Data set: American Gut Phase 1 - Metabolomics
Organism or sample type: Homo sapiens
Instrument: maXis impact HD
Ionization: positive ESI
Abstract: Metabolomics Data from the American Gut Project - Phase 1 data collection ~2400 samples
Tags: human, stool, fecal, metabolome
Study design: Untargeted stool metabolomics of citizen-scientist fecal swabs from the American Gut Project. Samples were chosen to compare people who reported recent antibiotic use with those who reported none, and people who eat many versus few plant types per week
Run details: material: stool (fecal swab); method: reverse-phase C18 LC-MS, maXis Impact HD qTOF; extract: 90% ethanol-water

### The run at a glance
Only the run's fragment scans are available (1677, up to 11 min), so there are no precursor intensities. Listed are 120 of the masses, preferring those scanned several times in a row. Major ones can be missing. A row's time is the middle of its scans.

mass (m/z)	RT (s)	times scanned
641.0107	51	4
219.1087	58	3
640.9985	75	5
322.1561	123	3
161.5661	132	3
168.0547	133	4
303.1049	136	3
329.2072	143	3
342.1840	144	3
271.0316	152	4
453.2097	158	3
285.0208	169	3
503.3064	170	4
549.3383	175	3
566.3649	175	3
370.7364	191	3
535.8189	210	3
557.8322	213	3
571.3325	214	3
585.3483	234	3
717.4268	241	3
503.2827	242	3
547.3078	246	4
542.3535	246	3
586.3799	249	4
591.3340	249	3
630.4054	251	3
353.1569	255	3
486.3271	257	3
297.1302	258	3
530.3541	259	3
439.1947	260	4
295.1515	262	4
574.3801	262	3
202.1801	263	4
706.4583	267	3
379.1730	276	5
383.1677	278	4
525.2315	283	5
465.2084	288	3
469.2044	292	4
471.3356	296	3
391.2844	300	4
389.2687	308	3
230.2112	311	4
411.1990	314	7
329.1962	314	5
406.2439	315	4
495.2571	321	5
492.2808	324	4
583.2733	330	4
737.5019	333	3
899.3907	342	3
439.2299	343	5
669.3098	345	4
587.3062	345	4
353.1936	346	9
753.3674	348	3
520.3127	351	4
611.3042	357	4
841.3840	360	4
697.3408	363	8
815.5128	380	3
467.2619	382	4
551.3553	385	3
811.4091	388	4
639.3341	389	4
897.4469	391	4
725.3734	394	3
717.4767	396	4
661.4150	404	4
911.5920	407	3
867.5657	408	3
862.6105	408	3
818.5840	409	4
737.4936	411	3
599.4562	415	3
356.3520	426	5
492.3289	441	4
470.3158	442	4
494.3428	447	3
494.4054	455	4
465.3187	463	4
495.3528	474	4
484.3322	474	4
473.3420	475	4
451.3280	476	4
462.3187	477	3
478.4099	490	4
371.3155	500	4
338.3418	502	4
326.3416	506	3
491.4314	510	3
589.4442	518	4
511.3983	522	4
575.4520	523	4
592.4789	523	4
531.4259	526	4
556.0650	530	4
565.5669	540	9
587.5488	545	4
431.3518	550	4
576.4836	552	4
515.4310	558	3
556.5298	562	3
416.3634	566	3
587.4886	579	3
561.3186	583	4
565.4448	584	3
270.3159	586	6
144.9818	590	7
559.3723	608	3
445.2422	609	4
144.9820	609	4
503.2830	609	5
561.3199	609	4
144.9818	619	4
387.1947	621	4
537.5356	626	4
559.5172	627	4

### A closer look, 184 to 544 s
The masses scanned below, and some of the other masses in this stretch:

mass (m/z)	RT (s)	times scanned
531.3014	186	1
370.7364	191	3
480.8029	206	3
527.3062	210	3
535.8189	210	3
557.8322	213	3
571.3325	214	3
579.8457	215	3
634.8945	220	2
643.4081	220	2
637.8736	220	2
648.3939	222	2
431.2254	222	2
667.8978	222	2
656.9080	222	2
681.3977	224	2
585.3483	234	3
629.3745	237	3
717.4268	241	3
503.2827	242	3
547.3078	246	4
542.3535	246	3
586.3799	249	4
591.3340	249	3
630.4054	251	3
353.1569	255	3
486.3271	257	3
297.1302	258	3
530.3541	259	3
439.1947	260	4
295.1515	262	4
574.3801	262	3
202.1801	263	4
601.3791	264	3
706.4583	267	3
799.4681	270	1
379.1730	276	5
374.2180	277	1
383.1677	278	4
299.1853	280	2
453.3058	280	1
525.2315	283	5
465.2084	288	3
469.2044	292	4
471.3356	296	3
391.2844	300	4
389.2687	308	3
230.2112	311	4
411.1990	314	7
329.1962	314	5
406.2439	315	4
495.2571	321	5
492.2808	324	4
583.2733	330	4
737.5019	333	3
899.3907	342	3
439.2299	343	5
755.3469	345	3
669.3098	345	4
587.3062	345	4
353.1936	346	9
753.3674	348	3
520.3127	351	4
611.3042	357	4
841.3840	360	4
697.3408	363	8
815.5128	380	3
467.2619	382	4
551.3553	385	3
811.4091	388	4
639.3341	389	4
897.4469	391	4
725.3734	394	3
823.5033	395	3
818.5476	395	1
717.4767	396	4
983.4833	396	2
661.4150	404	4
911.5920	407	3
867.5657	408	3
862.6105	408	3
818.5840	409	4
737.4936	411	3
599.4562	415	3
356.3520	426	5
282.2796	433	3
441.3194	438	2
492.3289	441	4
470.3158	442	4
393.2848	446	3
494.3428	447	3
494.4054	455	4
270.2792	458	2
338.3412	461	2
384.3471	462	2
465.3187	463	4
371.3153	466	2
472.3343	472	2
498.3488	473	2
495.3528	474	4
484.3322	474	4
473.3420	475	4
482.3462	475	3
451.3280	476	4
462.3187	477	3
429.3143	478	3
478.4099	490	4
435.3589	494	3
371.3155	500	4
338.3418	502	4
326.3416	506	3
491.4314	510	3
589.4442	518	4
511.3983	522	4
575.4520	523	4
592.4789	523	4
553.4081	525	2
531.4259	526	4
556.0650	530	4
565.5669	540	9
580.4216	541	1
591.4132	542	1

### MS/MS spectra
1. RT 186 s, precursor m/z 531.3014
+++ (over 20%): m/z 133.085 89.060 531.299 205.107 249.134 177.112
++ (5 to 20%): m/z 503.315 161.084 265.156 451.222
Ion formula C23H47O13+; adduct and structure open.
Candidates for C23H46O13 [M+H]+, with the chance of each: 29% O=C(O)CCOCCOCCOCCOCCOCCOCCOCCOCCOCCOCCO; 8% COC(=O)COCCOCCOCCOCCOCCOCCOCCOCCOCCOCCO; 7% CC(OCCOCCOCCOCCOCCOCCOCCOCCOCCOCCO)C(=O)O; 56% something else
Peak assignments: 531.299 C23H47O13+ precursor; 249.134 C11H21O6+; 205.107 C9H17O5+; 89.060 C4H9O2+

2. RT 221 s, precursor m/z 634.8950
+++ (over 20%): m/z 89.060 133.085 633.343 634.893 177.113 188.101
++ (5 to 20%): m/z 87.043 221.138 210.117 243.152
Small ions: 89.060 C4H9O2+, 87.043 C4H7O2+. Often a marker: 89.060 (polyethylene glycol unit); isomers are possible. Formula: undetermined. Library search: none.

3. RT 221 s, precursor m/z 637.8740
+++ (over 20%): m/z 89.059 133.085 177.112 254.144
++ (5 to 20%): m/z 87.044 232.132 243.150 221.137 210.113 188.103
Small ions: 89.059 C4H9O2+, 87.044 C4H7O2+. Often a marker: 89.059 (polyethylene glycol unit); isomers are possible. Formula: undetermined. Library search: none.

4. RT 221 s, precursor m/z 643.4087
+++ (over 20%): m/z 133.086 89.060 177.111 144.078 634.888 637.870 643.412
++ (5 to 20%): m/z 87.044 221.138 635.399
Best ion formula, uncertain: C34H59O11+. A better scan would help confirm this.
Peak assignments: 221.138 C10H21O5+; 89.060 C4H9O2+; 87.044 C4H7O2+

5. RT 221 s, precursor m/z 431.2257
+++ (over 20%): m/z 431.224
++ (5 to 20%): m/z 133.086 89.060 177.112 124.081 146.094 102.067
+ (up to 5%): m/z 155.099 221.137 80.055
Likely formula C19H36O9 ([M+Na]+, ion C19H36NaO9+). Another ion of the same compound would help confirm this.
Peak assignments: 431.224 C19H36NaO9+ precursor; 221.137 C10H21O5+; 89.060 C4H9O2+

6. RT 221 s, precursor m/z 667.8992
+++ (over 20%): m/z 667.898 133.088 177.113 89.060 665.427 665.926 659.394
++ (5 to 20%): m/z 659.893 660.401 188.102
Small ions: 89.060 C4H9O2+. Often a marker: 89.060 (polyethylene glycol unit); isomers are possible. Formula: undetermined. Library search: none.

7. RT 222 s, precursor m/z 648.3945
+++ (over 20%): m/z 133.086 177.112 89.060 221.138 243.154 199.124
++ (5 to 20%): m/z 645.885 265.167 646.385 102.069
Best ion formula, uncertain: C32H58NO12+. A better scan would help confirm this.
Peak assignments: 265.167 C15H23NO3+•; 221.138 C10H21O5+; 89.060 C4H9O2+

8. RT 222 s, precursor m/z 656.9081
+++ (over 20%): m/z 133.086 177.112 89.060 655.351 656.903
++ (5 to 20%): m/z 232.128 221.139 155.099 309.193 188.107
Small ions: 89.060 C4H9O2+. Often a marker: 89.060 (polyethylene glycol unit); isomers are possible. Formula: undetermined. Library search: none.

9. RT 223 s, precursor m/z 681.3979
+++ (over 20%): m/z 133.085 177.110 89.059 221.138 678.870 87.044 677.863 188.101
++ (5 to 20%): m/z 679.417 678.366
Small ions: 89.059 C4H9O2+, 87.044 C4H7O2+. Often a marker: 89.059 (polyethylene glycol unit); isomers are possible. Formula: undetermined. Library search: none.

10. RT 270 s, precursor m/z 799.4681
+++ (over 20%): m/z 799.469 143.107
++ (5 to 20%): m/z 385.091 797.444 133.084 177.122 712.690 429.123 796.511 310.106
Small ions: 143.107 C8H15O2+. Formula: undetermined. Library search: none.

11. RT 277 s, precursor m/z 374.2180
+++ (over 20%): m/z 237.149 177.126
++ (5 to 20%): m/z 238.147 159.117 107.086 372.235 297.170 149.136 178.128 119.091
Ion formula C18H32NO7+; adduct and structure open.
Peak assignments: 297.170 C16H25O5+ (loss of C2H7NO2); 237.149 C14H21O3+; 177.126 C12H17O+; 159.117 C12H15+; 107.086 C8H11+

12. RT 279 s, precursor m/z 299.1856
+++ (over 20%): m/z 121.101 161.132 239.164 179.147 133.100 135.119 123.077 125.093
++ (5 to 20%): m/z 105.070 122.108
Ion formula C16H27O5+; adduct and structure open.
Candidates for C16H26O5 [M+H]+, with the chance of each: 20% CC(=O)OCCCC(=O)C1(C)CC(OC(C)=O)CC1(C)C; 19% COC1OC(OC(C)=O)C23OCCC2C(C)CCC3C1C; 3% CC(=O)OCCCC12OC1(C)CC(OC(C)=O)CC2(C)C; 58% something else
Peak assignments: 239.164 C14H23O3+ (loss of C2H4O2); 161.132 C12H17+; 121.101 C9H13+; 105.070 C8H9+

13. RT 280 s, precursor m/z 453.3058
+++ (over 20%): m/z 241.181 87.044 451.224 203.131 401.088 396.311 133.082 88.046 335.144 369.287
Small ions: 87.044 C4H7O2+. Formula: undetermined. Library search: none.

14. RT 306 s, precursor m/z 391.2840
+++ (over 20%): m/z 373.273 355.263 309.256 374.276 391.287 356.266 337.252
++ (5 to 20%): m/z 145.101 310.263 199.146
Neutral formula C24H38O4 ([M+H]+); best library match 12-Ketolithocholic acid, SMILES CC(CCC(=O)O)C1CCC2C3CCC4CC(O)CCC4(C)C3CC(=O)C12C.
Peak assignments: 391.287 C24H39O4+ precursor; 373.273 C24H37O3+ (loss of H2O); 355.263 C24H35O2+ (loss of 2 H2O); 337.252 C24H33O+ (loss of 3 H2O); 310.263 C23H34+•; 309.256 C23H33+; 199.146 C15H19+; 145.101 C11H13+

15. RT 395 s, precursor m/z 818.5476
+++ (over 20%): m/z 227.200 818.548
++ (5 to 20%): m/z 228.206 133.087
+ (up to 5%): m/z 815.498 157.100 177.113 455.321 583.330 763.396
Likely formula C39H76O16 ([M+NH4]+, ion C39H80NO16+). A better scan would help confirm this.
Peak assignments: 818.548 C39H80NO16+ precursor; 227.200 C14H27O2+; 157.100 C12H13+

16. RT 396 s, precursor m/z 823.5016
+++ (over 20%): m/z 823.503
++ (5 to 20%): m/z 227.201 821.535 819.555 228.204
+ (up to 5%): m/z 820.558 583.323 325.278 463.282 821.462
Appears at about the same time as scan 15, and together they fit one molecule, C39H76O16, as [M+NH4]+ there and [M+Na]+ here. So this ion is probably C39H76NaO16+.

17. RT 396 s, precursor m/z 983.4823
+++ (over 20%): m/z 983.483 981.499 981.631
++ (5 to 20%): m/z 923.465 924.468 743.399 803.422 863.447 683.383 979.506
Ion formula C47H76NaO20+; adduct and structure open. A better scan would help confirm this.
Peak assignments: 983.483 C47H76NaO20+ precursor; 923.465 C47H71O18+

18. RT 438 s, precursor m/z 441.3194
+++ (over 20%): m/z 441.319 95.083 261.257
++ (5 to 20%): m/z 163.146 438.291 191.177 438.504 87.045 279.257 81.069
Best ion formula, uncertain: C25H45O6+. A better scan would help confirm this.

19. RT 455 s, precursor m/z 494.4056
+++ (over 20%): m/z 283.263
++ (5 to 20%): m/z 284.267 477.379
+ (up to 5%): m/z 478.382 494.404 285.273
Ion formula C26H56NO7+; adduct and structure open. Some main peaks are unassigned, so the spectrum may be mixed.

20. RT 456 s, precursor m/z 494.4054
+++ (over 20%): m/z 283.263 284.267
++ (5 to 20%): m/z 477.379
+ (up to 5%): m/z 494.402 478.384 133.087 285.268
Ion formula C26H56NO7+; adduct and structure open. Some main peaks are unassigned, so the spectrum may be mixed.

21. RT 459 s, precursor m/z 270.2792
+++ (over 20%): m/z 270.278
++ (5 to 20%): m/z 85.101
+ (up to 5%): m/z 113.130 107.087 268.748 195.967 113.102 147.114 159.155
Best ion formula, uncertain: C17H36NO+.

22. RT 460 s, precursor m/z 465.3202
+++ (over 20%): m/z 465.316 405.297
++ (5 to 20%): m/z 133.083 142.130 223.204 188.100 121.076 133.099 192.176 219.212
Losses from the precursor: C2H4O2 to 405.297. Small ions: 121.076 C7H9N2+. Formula: undetermined. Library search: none.

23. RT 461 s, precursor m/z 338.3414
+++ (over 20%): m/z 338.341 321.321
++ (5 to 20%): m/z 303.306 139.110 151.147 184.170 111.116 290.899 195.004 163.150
Best ion formula, uncertain: C22H44NO+.

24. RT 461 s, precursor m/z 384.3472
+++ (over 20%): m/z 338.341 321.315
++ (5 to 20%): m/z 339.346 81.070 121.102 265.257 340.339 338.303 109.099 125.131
Likely formula C23H45NO3 ([M+H]+, ion C23H46NO3+).
Peak assignments: 338.341 C22H44NO+ (loss of CH2O2); 338.303 C21H40NO2+ (loss of C2H6O); 321.315 C22H41O+ (loss of CH5NO2); 125.131 C9H17+; 121.102 C9H13+; 81.070 C6H9+

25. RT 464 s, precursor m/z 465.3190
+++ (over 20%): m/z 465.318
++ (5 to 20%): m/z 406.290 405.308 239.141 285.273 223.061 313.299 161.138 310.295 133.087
Best ion formula, uncertain: C27H45O6+. A better scan would help confirm this.

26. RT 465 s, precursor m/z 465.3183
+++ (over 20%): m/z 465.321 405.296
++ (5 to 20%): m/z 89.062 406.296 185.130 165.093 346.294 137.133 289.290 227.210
Best ion formula, uncertain: C25H46NaO6+. A better scan would help confirm this.

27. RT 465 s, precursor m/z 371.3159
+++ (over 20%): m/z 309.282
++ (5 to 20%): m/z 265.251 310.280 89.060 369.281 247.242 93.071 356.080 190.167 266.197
Best ion formula, uncertain: C22H43O4+. Some main peaks are unassigned, so the spectrum may be mixed.

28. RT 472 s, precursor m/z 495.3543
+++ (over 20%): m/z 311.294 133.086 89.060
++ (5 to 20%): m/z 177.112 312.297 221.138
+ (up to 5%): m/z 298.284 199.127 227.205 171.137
Best ion formula, uncertain: C24H52N2O6P+. A better scan would help confirm this.
Peak assignments: 311.294 C20H39O2+

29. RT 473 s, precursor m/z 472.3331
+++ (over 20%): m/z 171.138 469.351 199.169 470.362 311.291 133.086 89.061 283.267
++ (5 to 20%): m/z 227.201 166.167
Small ions: 171.138 C10H19O2+, 89.061 C4H9O2+. Often a marker: 89.061 (polyethylene glycol unit); isomers are possible. Formula: undetermined. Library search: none.

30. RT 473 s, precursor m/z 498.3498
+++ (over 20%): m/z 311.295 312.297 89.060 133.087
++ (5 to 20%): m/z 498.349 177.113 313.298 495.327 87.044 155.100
Small ions: 89.060 C4H9O2+, 87.044 C4H7O2+. Often a marker: 89.060 (polyethylene glycol unit); isomers are possible. Formula: undetermined. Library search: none.

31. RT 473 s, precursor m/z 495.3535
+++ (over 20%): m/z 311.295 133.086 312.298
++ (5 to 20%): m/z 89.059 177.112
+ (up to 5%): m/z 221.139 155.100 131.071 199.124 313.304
Best ion formula, uncertain: C24H52N2O6P+. A better scan would help confirm this.
Peak assignments: 311.295 C20H39O2+

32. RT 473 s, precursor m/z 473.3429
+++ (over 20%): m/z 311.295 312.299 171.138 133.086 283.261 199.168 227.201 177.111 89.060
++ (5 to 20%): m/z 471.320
Small ions: 89.060 C4H9O2+. Often a marker: 89.060 (polyethylene glycol unit); isomers are possible. Formula: undetermined. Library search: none.

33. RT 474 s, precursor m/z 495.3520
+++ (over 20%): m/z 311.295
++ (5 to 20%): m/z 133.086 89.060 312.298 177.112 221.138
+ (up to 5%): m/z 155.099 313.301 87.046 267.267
Best ion formula, uncertain: C24H52N2O6P+. A better scan would help confirm this.
Peak assignments: 311.295 C20H39O2+

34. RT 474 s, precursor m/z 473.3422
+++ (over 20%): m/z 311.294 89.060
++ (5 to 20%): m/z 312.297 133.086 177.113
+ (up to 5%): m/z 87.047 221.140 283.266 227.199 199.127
Likely Phylloquinone, CC(=CCC1=C(C)C(=O)c2ccccc2C1=O)CCCC(C)CCCC(C)CCCC(C)C or a close isomer (C31H46O2, [M+Na]+). A better scan would help confirm this.
Candidates for C31H46O2 [M+Na]+, with the chance of each: 41% Phylloquinone, CC(=CCC1=C(C)C(=O)c2ccccc2C1=O)CCCC(C)CCCC(C)CCCC(C)C; 59% something else
Peak assignments: 311.294 C20H39O2+

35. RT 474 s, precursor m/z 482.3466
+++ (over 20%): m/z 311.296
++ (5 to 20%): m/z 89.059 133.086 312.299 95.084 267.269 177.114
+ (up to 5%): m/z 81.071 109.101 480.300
Candidate ion formulas, none certain: C27H48NO6+, score 0.57. Assuming C27H48NO6+: assigned ions: 311.296 C20H39O2+, 267.269 C18H35O+. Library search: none.

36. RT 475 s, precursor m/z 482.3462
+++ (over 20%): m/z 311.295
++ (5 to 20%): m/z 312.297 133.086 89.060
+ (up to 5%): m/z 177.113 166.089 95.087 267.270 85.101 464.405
Small ions: 89.060 C4H9O2+. Candidate ion formulas, none certain: C27H48NO6+, score 0.41. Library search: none.

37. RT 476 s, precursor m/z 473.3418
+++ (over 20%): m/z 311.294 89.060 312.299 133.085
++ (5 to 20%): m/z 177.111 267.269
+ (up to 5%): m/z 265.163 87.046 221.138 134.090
Likely Phylloquinone, CC(=CCC1=C(C)C(=O)c2ccccc2C1=O)CCCC(C)CCCC(C)CCCC(C)C or a close isomer (C31H46O2, [M+Na]+). A better scan would help confirm this.
Candidates for C31H46O2 [M+Na]+, with the chance of each: 41% Phylloquinone, CC(=CCC1=C(C)C(=O)c2ccccc2C1=O)CCCC(C)CCCC(C)CCCC(C)C; 59% something else
Peak assignments: 311.294 C20H39O2+; 267.269 C18H35O+

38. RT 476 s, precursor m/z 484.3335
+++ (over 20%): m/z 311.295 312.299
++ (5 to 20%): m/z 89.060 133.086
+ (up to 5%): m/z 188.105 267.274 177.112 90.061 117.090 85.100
Small ions: 89.060 C4H9O2+. Formula: undetermined. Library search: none.

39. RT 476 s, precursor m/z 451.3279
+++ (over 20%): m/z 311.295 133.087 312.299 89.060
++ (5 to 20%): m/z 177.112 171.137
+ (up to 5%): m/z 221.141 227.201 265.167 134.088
Small ions: 89.060 C4H9O2+. Often a marker: 89.060 (polyethylene glycol unit); isomers are possible. Candidate ion formulas, none certain: C23H47O8+, score 0.27. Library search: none.

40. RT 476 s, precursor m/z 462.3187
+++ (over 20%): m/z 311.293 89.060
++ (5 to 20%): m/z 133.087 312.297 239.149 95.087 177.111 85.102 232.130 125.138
Best ion formula, uncertain: C27H44NO5+. A better scan would help confirm this.
Candidates for C27H40O5 [M+NH4]+, with the chance of each: 7% Nummularogenin, CC1CCC2(OC1)OC1CC3C4CCC5CC(O)C(=O)CC5(C)C4CC(=O)C3(C)C1C2C; 6% CC1CCC2(OC1)OC1CC3C4CCC5CC(O)CCC5(C)C4C(=O)C(=O)C3(C)C1C2C; 5% Kammogenin, CC1CCC2(OC1)OC1CC3C4CC=C5CC(O)C(O)CC5(C)C4CC(=O)C3(C)C1C2C; 3% CC1COC2(OC3CC4C5CCC6CC(O)CCC6(C)C5CC(=O)C4(C)C3C2C)C(=O)C1; 79% something else
Peak assignments: 311.293 C20H39O2+

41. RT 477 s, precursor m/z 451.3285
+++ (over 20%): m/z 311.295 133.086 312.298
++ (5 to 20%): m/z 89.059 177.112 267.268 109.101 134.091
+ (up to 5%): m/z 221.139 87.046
Small ions: 109.101 C8H13+, 89.059 C4H9O2+. Often a marker: 89.059 (polyethylene glycol unit); isomers are possible. Candidate ion formulas, none certain: C23H47O8+, score 0.11. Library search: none.

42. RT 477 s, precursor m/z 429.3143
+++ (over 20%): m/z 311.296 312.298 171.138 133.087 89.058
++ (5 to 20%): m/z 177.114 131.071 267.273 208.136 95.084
Small ions: 171.138 C10H19O2+, 131.071 C6H11O3+. Formula: undetermined. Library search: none.

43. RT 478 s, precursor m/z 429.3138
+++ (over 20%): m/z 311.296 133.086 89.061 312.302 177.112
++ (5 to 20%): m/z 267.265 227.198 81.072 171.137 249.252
Best ion formula, uncertain: C26H41N2O3+. A better scan would help confirm this.

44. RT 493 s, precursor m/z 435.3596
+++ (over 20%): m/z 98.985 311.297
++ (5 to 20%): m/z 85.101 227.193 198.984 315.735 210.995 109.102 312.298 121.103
Ion formula C24H52O4P+; adduct and structure open.
Candidates for C24H51O4P [M+H]+, with the chance of each: 24% Tris(2-ethylhexyl)phosphate, CCCCC(CC)COP(=O)(OCC(CC)CCCC)OCC(CC)CCCC; 9% didodecyl hydrogen phosphate, CCCCCCCCCCCCOP(=O)(O)OCCCCCCCCCCCC; 4% tetracosyl dihydrogen phosphate, CCCCCCCCCCCCCCCCCCCCCCCCOP(=O)(O)O; 3% trioctyl phosphate, CCCCCCCCOP(=O)(OCCCCCCCC)OCCCCCCCC; 60% something else
Peak assignments: 98.985 H4O4P+; 85.101 C6H13+

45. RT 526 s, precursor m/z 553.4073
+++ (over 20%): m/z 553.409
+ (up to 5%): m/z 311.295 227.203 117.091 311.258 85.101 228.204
Ion formula C30H58NaO7+; adduct and structure open. Another ion of the same compound would help confirm this.
Peak assignments: 553.409 C30H58NaO7+ precursor; 311.295 C20H39O2+; 311.258 C19H35O3+; 117.091 C6H13O2+; 85.101 C6H13+

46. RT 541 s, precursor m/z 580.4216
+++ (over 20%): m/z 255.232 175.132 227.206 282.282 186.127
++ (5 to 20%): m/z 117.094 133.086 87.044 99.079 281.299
Small ions: 87.044 C4H7O2+. Formula: undetermined. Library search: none.

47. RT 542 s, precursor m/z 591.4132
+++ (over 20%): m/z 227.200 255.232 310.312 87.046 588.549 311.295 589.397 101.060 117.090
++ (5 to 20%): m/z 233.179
Small ions: 101.060 C5H9O2+. Formula: undetermined. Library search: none.

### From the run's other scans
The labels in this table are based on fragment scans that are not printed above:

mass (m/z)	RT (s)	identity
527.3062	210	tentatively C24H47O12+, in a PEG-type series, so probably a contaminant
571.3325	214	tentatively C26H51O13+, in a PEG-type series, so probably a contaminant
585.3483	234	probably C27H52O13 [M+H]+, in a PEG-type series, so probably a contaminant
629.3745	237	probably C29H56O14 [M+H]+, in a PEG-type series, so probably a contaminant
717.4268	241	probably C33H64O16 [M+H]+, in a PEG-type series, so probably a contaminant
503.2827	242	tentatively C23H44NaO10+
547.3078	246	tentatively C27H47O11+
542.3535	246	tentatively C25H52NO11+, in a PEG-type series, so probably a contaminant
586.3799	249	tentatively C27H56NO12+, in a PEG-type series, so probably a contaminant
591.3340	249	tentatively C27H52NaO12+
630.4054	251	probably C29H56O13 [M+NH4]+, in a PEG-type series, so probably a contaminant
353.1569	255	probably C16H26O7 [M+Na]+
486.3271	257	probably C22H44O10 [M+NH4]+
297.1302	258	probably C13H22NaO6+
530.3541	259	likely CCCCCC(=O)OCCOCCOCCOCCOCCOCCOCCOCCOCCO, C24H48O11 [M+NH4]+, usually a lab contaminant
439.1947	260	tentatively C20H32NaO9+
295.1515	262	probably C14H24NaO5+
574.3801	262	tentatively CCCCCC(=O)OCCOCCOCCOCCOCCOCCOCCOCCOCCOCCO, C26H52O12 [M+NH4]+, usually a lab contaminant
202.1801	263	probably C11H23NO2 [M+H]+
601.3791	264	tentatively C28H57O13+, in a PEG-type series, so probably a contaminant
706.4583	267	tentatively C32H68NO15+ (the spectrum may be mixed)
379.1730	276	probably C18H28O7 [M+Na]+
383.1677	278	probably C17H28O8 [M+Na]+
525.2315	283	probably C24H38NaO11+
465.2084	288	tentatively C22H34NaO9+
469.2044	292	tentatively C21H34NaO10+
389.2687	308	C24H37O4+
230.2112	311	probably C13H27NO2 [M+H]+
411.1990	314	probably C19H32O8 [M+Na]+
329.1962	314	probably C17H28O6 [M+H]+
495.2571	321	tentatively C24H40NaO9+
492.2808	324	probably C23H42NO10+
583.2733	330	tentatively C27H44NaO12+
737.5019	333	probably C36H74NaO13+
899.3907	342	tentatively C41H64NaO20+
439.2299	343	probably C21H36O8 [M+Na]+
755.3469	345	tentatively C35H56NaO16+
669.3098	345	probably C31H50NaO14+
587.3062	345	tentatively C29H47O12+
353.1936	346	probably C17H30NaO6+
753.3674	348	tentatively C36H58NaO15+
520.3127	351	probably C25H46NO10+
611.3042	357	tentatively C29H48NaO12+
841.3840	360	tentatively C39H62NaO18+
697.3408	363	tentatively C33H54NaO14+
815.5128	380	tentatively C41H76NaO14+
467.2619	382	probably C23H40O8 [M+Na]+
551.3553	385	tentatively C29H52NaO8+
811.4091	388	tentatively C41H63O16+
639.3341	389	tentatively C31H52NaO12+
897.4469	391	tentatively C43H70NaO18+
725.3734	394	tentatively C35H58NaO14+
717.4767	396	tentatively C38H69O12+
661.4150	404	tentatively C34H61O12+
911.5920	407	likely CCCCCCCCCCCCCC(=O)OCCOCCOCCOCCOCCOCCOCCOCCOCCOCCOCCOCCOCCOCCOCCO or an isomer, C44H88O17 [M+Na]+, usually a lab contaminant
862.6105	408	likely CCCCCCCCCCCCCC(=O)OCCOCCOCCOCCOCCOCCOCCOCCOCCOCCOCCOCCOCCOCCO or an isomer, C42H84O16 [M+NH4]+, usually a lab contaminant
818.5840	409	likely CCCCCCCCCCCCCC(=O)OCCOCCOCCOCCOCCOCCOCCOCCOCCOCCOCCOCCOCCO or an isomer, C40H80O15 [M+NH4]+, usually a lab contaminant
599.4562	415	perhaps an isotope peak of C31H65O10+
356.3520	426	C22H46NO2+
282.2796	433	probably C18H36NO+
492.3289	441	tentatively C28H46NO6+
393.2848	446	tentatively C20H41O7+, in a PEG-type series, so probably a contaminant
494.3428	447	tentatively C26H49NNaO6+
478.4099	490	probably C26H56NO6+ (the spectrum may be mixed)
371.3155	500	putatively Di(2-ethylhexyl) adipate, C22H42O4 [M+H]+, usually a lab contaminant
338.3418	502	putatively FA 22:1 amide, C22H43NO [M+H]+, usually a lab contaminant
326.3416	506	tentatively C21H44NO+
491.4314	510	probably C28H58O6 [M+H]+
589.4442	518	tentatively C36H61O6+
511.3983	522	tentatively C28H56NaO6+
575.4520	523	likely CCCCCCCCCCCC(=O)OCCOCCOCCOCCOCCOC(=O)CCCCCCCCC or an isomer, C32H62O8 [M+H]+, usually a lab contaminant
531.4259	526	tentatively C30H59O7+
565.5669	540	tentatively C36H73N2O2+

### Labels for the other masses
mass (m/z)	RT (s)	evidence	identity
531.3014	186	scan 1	C23H47O13+
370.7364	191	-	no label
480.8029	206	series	probably an ethoxylated polymer, in a series with steps of C2H4O
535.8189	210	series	probably an ethoxylated polymer, in a series with steps of C2H4O
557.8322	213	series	probably an ethoxylated polymer, in a series with steps of C2H4O
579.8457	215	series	probably an ethoxylated polymer, in a series with steps of C2H4O
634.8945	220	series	probably an ethoxylated polymer, in a series with steps of C2H4O
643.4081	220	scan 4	tentatively C34H59O11+, in a PEG-type series, so probably a contaminant
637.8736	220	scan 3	no label
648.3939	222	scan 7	tentatively C32H58NO12+, in a PEG-type series, so probably a contaminant
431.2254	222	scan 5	probably C19H36O9 [M+Na]+
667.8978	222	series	probably an ethoxylated polymer, in a series with steps of C2H4O
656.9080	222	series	probably an ethoxylated polymer, in a series with steps of C2H4O
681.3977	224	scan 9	no label
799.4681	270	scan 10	no label
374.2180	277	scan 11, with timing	probably [M+NH4]+ of the molecule that gives 379.1730 (C18H28O7)
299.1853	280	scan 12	C16H27O5+
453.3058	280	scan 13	no label
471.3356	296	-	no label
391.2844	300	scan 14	putatively 12-Ketolithocholic acid, C24H38O4 [M+H]+
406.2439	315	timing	probably [M+NH4]+ of the molecule that gives 411.1990 (C19H32O8)
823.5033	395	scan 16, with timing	probably [M+Na]+ of the molecule that gives 818.5476 (C39H76O16)
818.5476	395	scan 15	probably C39H76O16 [M+NH4]+
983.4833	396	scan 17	probably C47H76NaO20+
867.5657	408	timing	probably [M+Na]+ of the molecule that gives 862.6105 (C42H84O16), usually a lab contaminant
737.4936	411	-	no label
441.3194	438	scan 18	tentatively C25H45O6+
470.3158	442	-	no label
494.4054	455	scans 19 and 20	probably C26H56NO7+ (the spectrum may be mixed)
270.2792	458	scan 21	tentatively C17H36NO+
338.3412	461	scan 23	tentatively C22H44NO+
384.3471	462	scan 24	probably C23H45NO3 [M+H]+
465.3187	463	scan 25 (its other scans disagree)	tentatively C27H45O6+
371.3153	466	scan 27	tentatively C22H43O4+ (the spectrum may be mixed)
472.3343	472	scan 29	no label
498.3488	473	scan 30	no label
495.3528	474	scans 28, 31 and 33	tentatively C24H52N2O6P+
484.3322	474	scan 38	no label
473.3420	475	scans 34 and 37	likely Phylloquinone or an isomer, C31H46O2 [M+Na]+, though it lies in a PEG-type series
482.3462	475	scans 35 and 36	no label
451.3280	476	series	probably an ethoxylated polymer, in a series with steps of C2H4O
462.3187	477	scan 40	tentatively C27H44NO5+
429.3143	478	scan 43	tentatively C26H41N2O3+
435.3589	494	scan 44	C24H52O4P+
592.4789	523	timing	probably [M+NH4]+ of the molecule that gives 575.4520 (C32H62O8), usually a lab contaminant
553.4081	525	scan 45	probably C30H58NaO7+
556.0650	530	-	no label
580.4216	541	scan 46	no label
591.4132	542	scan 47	no label

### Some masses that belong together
- At 276 s, 2 masses probably come from one molecule, C18H28O7: 379.1730 [M+Na]+ and 374.2180 [M+NH4]+.
- At 314 s, 2 masses probably come from one molecule, C19H32O8: 411.1990 [M+Na]+ and 406.2439 [M+NH4]+.
- At 395 s, 2 masses probably come from one molecule, C39H76O16: 818.5476 [M+NH4]+ and 823.5033 [M+Na]+.
- At 408 s, 2 masses probably come from one molecule, likely CCCCCCCCCCCCCC(=O)OCCOCCOCCOCCOCCOCCOCCOCCOCCOCCOCCOCCOCCOCCO or an isomer (C42H84O16), usually a lab contaminant: 862.6105 [M+NH4]+ and 867.5657 [M+Na]+.
- At 523 s, 2 masses probably come from one molecule, likely CCCCCCCCCCCC(=O)OCCOCCOCCOCCOCCOC(=O)CCCCCCCCC or an isomer (C32H62O8), usually a lab contaminant: 575.4520 [M+H]+ and 592.4789 [M+NH4]+.